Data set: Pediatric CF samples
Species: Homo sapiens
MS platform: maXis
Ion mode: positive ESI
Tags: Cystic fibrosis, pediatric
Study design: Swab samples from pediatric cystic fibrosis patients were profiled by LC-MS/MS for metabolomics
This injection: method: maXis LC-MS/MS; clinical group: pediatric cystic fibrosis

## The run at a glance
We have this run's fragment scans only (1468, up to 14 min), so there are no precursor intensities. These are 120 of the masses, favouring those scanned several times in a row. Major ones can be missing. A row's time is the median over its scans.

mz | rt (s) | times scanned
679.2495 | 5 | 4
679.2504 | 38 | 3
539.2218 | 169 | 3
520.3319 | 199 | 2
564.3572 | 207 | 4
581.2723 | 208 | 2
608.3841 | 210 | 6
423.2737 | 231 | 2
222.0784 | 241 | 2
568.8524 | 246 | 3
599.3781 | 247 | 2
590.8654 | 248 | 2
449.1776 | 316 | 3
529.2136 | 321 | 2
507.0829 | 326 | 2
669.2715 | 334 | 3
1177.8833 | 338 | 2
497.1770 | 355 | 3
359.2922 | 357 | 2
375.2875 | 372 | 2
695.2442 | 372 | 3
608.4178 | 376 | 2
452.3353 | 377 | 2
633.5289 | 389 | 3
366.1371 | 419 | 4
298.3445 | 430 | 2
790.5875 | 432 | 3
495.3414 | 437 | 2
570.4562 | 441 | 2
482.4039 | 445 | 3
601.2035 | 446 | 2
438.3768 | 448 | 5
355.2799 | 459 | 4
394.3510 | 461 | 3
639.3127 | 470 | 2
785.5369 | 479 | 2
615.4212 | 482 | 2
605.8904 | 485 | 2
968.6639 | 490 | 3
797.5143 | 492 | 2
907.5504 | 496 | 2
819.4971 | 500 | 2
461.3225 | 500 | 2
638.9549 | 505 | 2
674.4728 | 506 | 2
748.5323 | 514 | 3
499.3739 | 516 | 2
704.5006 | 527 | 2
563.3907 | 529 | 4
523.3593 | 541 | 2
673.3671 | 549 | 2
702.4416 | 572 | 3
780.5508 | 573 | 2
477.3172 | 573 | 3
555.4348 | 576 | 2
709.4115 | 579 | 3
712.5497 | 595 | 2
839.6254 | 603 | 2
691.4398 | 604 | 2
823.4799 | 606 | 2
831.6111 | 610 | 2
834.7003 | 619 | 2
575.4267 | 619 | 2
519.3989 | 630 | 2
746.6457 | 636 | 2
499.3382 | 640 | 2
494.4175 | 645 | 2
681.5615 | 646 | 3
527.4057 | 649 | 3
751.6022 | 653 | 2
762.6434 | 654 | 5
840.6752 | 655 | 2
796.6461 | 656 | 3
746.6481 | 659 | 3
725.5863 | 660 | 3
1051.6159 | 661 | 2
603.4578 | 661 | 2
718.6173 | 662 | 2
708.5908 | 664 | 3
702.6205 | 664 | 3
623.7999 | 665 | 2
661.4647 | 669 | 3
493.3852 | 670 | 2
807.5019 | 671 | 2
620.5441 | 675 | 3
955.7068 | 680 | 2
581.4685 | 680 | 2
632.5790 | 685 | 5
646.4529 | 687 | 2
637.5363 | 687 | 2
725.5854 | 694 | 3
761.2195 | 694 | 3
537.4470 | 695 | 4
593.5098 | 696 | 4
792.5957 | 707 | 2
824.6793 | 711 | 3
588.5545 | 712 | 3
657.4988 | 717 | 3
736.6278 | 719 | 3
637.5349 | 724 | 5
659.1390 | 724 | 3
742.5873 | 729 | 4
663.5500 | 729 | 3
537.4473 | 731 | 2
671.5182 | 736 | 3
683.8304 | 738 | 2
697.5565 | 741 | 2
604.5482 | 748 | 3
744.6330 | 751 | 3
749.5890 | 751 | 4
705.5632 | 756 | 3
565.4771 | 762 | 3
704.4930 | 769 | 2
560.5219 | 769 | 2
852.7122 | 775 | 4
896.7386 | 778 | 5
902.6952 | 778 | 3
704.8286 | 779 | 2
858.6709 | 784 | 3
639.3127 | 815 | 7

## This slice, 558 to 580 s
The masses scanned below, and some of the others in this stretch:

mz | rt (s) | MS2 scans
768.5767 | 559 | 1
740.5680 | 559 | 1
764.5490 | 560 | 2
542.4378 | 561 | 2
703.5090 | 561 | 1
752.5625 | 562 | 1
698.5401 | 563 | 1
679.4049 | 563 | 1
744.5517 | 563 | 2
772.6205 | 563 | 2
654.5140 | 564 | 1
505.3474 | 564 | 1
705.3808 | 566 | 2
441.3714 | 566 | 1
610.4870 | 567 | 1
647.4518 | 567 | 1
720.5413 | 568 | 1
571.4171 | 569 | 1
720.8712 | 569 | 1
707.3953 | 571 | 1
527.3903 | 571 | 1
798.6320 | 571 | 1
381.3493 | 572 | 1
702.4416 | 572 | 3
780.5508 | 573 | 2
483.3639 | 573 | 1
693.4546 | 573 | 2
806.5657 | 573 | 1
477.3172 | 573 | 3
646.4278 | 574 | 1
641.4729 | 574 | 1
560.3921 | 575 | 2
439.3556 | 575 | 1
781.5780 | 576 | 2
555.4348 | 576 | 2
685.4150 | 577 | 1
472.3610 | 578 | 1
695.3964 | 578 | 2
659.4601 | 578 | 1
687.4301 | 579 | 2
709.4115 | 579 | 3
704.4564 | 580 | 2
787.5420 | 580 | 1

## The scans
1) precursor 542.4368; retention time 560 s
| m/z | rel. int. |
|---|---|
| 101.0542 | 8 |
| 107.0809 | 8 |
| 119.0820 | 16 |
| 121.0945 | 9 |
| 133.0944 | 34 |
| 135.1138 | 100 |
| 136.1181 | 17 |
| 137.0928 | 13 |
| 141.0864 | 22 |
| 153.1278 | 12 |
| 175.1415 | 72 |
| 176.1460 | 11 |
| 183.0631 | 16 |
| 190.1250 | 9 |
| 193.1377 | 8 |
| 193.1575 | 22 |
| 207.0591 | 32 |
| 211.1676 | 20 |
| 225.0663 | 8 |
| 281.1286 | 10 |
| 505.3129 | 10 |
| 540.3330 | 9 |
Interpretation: Small ions: 153.1278 C10H17O+, 107.0809 C3H11N2O2+.

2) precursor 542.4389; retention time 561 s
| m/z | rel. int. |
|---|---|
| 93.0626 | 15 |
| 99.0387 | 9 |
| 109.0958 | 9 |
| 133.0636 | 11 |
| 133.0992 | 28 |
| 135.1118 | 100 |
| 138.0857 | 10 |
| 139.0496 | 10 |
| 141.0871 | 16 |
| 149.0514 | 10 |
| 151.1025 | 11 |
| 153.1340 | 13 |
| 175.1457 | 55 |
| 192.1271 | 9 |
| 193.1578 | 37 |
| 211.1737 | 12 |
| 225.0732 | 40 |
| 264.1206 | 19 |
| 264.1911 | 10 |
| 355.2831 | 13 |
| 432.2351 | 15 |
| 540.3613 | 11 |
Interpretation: Ion formula probably C31H60NO6+. Some main peaks are unassigned, so the spectrum may be mixed.

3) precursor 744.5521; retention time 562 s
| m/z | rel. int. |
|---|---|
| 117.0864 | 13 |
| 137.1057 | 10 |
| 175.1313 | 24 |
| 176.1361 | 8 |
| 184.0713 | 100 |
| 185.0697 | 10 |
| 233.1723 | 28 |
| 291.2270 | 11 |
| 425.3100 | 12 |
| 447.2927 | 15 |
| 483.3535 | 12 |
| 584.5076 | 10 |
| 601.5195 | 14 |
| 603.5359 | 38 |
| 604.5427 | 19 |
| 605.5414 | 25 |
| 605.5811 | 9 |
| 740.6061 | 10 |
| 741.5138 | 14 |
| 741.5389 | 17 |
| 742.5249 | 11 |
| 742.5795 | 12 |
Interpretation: Ion formula probably C41H79NO8P+.

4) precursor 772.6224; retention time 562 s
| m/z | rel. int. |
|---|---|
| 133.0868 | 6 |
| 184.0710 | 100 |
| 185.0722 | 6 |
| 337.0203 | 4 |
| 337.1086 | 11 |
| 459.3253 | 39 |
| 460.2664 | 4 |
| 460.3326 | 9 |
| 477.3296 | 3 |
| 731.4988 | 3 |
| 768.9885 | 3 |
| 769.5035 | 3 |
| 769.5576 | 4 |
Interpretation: Ion formula probably C44H87NO7P+.

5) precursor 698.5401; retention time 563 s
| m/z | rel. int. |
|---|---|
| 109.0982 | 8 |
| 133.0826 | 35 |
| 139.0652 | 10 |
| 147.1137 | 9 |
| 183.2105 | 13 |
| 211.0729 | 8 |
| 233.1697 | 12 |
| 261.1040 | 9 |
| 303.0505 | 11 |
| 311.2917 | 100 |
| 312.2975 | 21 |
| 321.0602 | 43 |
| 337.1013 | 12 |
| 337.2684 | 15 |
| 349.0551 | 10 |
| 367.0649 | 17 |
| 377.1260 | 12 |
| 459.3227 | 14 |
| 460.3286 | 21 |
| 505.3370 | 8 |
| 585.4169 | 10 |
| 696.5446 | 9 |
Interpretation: Ion formula probably C36H76NO11+. This scan alone may not settle the call.

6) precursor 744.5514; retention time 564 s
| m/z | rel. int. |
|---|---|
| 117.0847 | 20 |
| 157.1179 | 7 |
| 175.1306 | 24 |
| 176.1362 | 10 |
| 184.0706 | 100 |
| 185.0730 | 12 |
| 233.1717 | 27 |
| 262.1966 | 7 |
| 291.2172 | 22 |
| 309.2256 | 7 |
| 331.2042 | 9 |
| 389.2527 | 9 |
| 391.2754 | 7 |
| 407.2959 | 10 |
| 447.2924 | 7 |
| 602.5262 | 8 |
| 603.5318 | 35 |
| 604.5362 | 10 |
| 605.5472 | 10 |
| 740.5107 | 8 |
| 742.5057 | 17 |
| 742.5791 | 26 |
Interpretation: Ion formula probably C41H79NO8P+.

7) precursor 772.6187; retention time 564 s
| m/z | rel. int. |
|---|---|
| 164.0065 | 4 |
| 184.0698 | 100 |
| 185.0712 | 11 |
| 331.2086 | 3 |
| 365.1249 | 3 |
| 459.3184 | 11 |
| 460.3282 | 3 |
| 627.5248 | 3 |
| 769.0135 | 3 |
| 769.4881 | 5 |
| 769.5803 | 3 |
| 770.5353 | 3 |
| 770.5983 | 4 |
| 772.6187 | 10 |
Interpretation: Ion formula probably C44H87NO7P+.

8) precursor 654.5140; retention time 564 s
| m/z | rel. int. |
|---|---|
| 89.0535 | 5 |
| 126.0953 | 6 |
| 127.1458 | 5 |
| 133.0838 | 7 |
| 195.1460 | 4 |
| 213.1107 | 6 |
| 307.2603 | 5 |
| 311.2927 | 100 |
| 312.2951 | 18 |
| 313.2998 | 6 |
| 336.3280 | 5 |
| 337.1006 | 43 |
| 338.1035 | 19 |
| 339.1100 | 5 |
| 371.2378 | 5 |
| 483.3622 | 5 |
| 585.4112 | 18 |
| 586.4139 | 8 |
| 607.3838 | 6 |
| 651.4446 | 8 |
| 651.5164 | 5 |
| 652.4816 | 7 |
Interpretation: Likely formula C34H68O10 ([M+NH4]+, ion C34H72NO10+).
Candidates for C34H68O10 [M+NH4]+, with the chance of each:
0.38 CCCCCCCCCCCCCCCCCC(=O)OCCOCCOCCOCCOCCOCCOCCOCCO
0.05 CC(C)CCCCCCCCCCCCCCC(=O)OCCOCCOCCOCCOCCOCCOCCOCCO
0.57 not listed
Peak formulas, by exact mass:
m/z 213.1107 C11H17O4+
m/z 311.2927 C20H39O2+

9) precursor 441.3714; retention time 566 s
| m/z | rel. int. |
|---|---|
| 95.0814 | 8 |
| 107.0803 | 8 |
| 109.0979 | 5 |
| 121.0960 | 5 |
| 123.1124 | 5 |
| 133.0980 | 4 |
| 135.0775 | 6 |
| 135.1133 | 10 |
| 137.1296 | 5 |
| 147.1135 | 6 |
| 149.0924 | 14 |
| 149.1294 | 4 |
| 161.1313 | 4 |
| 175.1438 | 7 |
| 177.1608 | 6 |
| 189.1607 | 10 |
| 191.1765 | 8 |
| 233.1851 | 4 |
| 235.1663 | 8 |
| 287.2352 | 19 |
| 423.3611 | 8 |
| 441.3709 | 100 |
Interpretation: Ion formula C30H49O2+; adduct and structure open. This scan alone may not settle the call.

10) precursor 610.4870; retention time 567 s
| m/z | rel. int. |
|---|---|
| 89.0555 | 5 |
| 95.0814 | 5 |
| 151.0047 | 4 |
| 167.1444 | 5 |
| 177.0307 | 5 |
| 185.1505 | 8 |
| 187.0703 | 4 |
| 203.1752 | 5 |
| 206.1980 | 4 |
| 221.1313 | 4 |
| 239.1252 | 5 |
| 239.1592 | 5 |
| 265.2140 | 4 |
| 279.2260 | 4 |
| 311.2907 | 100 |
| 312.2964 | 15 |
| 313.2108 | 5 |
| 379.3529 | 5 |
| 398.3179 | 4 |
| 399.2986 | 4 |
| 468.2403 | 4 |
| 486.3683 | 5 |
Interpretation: Ion formula C32H68NO9+; adduct and structure open. This scan alone may not settle the call. Some main peaks are unassigned, so the spectrum may be mixed.

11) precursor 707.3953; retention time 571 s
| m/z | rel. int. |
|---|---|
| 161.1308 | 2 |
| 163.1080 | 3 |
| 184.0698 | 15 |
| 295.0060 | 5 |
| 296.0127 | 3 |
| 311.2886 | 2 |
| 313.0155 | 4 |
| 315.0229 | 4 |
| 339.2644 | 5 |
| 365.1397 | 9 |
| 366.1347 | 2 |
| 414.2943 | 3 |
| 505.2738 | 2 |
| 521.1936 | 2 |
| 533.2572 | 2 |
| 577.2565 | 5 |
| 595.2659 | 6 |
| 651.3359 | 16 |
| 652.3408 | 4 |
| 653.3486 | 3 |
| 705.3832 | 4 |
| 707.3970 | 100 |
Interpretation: Not annotated.

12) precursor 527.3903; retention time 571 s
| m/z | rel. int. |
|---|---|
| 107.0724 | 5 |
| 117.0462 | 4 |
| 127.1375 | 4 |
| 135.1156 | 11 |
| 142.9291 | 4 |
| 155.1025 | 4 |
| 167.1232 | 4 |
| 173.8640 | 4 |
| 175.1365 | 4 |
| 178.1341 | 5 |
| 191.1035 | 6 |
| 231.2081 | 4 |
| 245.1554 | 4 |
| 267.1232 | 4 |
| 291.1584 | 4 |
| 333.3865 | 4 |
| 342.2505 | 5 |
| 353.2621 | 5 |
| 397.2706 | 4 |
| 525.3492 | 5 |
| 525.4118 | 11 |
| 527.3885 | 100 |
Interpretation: Ion formula C28H56NaO7+; adduct and structure open. This ion alone may not settle the call.

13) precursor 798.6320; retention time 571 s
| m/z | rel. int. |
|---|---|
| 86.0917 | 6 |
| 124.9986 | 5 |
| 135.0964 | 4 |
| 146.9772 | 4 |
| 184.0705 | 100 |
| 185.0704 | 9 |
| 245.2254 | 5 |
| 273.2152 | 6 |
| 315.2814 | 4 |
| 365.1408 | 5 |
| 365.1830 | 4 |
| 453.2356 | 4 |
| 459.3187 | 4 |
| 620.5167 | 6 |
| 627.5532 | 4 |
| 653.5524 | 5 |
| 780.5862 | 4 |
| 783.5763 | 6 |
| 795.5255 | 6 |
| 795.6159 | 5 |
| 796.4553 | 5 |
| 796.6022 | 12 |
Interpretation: Ion formula probably C46H89NO7P+.

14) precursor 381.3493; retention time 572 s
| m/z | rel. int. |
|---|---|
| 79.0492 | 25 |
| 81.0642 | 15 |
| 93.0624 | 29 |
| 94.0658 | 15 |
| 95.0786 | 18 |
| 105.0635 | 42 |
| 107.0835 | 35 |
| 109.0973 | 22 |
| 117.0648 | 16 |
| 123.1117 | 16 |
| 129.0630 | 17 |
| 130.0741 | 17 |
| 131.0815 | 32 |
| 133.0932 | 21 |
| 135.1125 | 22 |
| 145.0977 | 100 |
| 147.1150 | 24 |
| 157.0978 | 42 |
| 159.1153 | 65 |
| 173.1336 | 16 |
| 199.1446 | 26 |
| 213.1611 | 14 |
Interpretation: Ion formula probably C28H45+. This scan alone may not settle the call. Some main peaks are unassigned, so the spectrum may be mixed.

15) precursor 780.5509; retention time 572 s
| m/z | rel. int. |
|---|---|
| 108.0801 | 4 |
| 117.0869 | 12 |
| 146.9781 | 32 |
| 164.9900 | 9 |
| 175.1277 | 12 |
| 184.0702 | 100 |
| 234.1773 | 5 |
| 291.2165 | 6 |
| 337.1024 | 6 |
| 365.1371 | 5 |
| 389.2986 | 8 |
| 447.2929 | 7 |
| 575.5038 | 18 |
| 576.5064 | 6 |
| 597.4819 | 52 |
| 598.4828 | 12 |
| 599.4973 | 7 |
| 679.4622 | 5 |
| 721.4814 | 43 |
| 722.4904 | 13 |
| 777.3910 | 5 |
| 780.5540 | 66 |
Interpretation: Ion formula C44H79NO8P+; adduct and structure open. This scan alone may not settle the call.

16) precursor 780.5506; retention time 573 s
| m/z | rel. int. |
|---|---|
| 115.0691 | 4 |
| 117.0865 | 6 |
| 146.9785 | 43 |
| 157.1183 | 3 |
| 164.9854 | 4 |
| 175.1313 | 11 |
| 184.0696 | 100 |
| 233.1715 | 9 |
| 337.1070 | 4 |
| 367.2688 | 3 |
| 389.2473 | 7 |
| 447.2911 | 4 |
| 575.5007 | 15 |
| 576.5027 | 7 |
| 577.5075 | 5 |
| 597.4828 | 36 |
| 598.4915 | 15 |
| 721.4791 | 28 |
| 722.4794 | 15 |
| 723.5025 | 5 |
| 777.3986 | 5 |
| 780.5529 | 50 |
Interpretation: Ion formula C44H79NO8P+; adduct and structure open. This scan alone may not settle the call.

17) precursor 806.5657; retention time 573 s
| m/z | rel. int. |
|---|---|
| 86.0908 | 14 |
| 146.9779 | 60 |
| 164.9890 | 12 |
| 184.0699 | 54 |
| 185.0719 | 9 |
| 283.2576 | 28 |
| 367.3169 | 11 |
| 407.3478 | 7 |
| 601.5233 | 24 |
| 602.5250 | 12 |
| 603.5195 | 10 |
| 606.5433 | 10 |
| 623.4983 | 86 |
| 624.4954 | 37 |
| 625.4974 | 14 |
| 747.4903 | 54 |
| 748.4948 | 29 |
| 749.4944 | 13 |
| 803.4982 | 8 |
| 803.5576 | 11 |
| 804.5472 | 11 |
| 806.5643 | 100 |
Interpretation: Likely the lipid PC 38:6 (C46H80NO8P, [M+H]+).

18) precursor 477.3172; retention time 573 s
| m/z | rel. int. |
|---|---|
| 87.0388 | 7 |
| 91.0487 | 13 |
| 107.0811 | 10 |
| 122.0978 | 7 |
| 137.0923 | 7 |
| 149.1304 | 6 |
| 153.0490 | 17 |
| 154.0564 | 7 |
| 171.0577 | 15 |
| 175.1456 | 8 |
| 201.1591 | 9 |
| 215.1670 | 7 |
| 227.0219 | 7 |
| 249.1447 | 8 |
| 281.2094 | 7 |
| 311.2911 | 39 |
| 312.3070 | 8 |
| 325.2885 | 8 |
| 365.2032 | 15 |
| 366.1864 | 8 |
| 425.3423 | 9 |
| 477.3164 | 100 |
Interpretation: Ion formula probably C26H46NaO6+. This scan alone may not settle the call.

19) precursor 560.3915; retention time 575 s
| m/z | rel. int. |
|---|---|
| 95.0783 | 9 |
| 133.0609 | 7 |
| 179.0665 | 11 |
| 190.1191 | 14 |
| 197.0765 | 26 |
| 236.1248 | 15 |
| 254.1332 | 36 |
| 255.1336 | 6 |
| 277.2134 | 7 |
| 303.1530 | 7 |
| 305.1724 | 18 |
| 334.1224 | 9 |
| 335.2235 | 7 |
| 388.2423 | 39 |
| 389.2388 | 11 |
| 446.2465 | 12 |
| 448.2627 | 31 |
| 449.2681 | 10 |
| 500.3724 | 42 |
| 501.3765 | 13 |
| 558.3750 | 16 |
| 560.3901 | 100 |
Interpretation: Neutral losses: C2H4O2 to 500.3724.

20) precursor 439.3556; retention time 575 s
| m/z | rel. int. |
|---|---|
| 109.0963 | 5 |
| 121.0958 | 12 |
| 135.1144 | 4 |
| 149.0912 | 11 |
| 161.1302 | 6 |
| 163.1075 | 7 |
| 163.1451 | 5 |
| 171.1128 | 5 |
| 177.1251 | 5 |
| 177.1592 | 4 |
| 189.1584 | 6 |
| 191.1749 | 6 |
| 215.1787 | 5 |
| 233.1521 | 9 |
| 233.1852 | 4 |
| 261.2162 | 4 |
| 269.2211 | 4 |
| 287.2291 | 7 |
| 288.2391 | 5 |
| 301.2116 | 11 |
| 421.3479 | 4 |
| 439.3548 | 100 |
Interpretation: Ion formula probably C30H47O2+.

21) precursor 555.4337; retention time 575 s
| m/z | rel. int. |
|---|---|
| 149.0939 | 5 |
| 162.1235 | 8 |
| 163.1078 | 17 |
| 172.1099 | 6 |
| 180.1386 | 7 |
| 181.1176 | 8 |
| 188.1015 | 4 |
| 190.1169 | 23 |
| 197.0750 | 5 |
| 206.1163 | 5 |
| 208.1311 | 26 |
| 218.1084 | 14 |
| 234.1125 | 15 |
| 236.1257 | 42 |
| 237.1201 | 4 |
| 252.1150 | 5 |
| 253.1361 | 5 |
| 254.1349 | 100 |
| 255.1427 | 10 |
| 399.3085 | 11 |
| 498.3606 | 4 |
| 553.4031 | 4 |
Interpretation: Ion formula probably C31H59N2O6+. This ion alone may not settle the call.

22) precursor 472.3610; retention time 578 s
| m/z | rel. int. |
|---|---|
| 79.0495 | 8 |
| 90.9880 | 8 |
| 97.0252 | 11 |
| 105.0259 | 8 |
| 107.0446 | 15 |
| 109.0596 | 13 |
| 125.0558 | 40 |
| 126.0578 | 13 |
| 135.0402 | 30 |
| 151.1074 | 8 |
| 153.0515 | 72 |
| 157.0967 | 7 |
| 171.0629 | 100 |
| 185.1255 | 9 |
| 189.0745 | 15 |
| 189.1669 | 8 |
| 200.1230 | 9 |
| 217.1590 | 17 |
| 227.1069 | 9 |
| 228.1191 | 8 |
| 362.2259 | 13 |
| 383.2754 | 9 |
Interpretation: Ion formula C26H50NO6+; adduct and structure open. This scan alone may not settle the call. Some main peaks are unassigned, so the spectrum may be mixed.

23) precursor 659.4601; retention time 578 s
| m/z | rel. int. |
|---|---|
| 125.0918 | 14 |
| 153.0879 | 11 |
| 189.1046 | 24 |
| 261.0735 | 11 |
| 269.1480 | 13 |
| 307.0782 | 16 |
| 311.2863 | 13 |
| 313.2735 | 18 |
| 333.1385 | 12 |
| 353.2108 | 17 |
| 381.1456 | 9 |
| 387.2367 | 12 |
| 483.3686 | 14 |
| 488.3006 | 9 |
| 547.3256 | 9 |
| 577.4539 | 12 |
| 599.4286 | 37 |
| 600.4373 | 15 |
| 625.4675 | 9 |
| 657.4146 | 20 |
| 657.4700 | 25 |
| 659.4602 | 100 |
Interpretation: Ion formula probably C36H64N2NaO7+. The call may need more than this one scan.
Peak formulas, by exact mass:
m/z 153.0879 C7H14NaO2+
m/z 261.0735 C12H14NaO5+
m/z 269.1480 C13H21N2O4+
m/z 307.0782 C13H16NaO7+
m/z 313.2735 C19H37O3+
m/z 353.2108 C23H29O3+
m/z 387.2367 C20H35O7+
m/z 483.3686 C28H51O6+
m/z 599.4286 C35H60NaO6+ (loss of CH4N2O)
m/z 600.4373 C35H61NaO6+•
m/z 659.4602 C36H64N2NaO7+ (precursor)

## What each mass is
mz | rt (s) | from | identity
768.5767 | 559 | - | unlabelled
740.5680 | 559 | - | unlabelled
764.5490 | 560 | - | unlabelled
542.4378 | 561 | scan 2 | tentatively C31H60NO6+ (the spectrum may be mixed)
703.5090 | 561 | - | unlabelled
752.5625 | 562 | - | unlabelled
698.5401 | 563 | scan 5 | tentatively C36H76NO11+
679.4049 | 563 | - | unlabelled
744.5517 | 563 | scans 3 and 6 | tentatively C41H79NO8P+
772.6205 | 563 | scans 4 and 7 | tentatively C44H87NO7P+
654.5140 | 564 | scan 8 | probably C34H68O10 [M+NH4]+
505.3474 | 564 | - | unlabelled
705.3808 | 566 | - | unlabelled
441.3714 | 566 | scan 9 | probably C30H49O2+
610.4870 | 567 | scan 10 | probably C32H68NO9+ (the spectrum may be mixed)
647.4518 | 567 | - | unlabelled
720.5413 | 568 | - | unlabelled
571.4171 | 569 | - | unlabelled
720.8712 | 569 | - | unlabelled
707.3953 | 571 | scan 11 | unlabelled
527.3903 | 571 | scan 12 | probably C28H56NaO7+
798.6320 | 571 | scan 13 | tentatively C46H89NO7P+
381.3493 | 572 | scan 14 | tentatively C28H45+ (the spectrum may be mixed)
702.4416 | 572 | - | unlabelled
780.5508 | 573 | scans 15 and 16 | probably C44H79NO8P+
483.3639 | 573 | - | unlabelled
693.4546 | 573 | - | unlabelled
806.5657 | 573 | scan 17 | likely PC 38:6, C46H80NO8P [M+H]+
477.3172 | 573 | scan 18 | tentatively C26H46NaO6+
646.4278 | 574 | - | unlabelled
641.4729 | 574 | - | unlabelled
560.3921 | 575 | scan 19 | unlabelled
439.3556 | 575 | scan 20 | tentatively C30H47O2+
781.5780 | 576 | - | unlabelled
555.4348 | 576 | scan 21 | tentatively C31H59N2O6+
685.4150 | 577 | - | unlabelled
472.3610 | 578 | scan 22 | probably C26H50NO6+ (the spectrum may be mixed)
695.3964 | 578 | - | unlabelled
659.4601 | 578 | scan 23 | tentatively C36H64N2NaO7+
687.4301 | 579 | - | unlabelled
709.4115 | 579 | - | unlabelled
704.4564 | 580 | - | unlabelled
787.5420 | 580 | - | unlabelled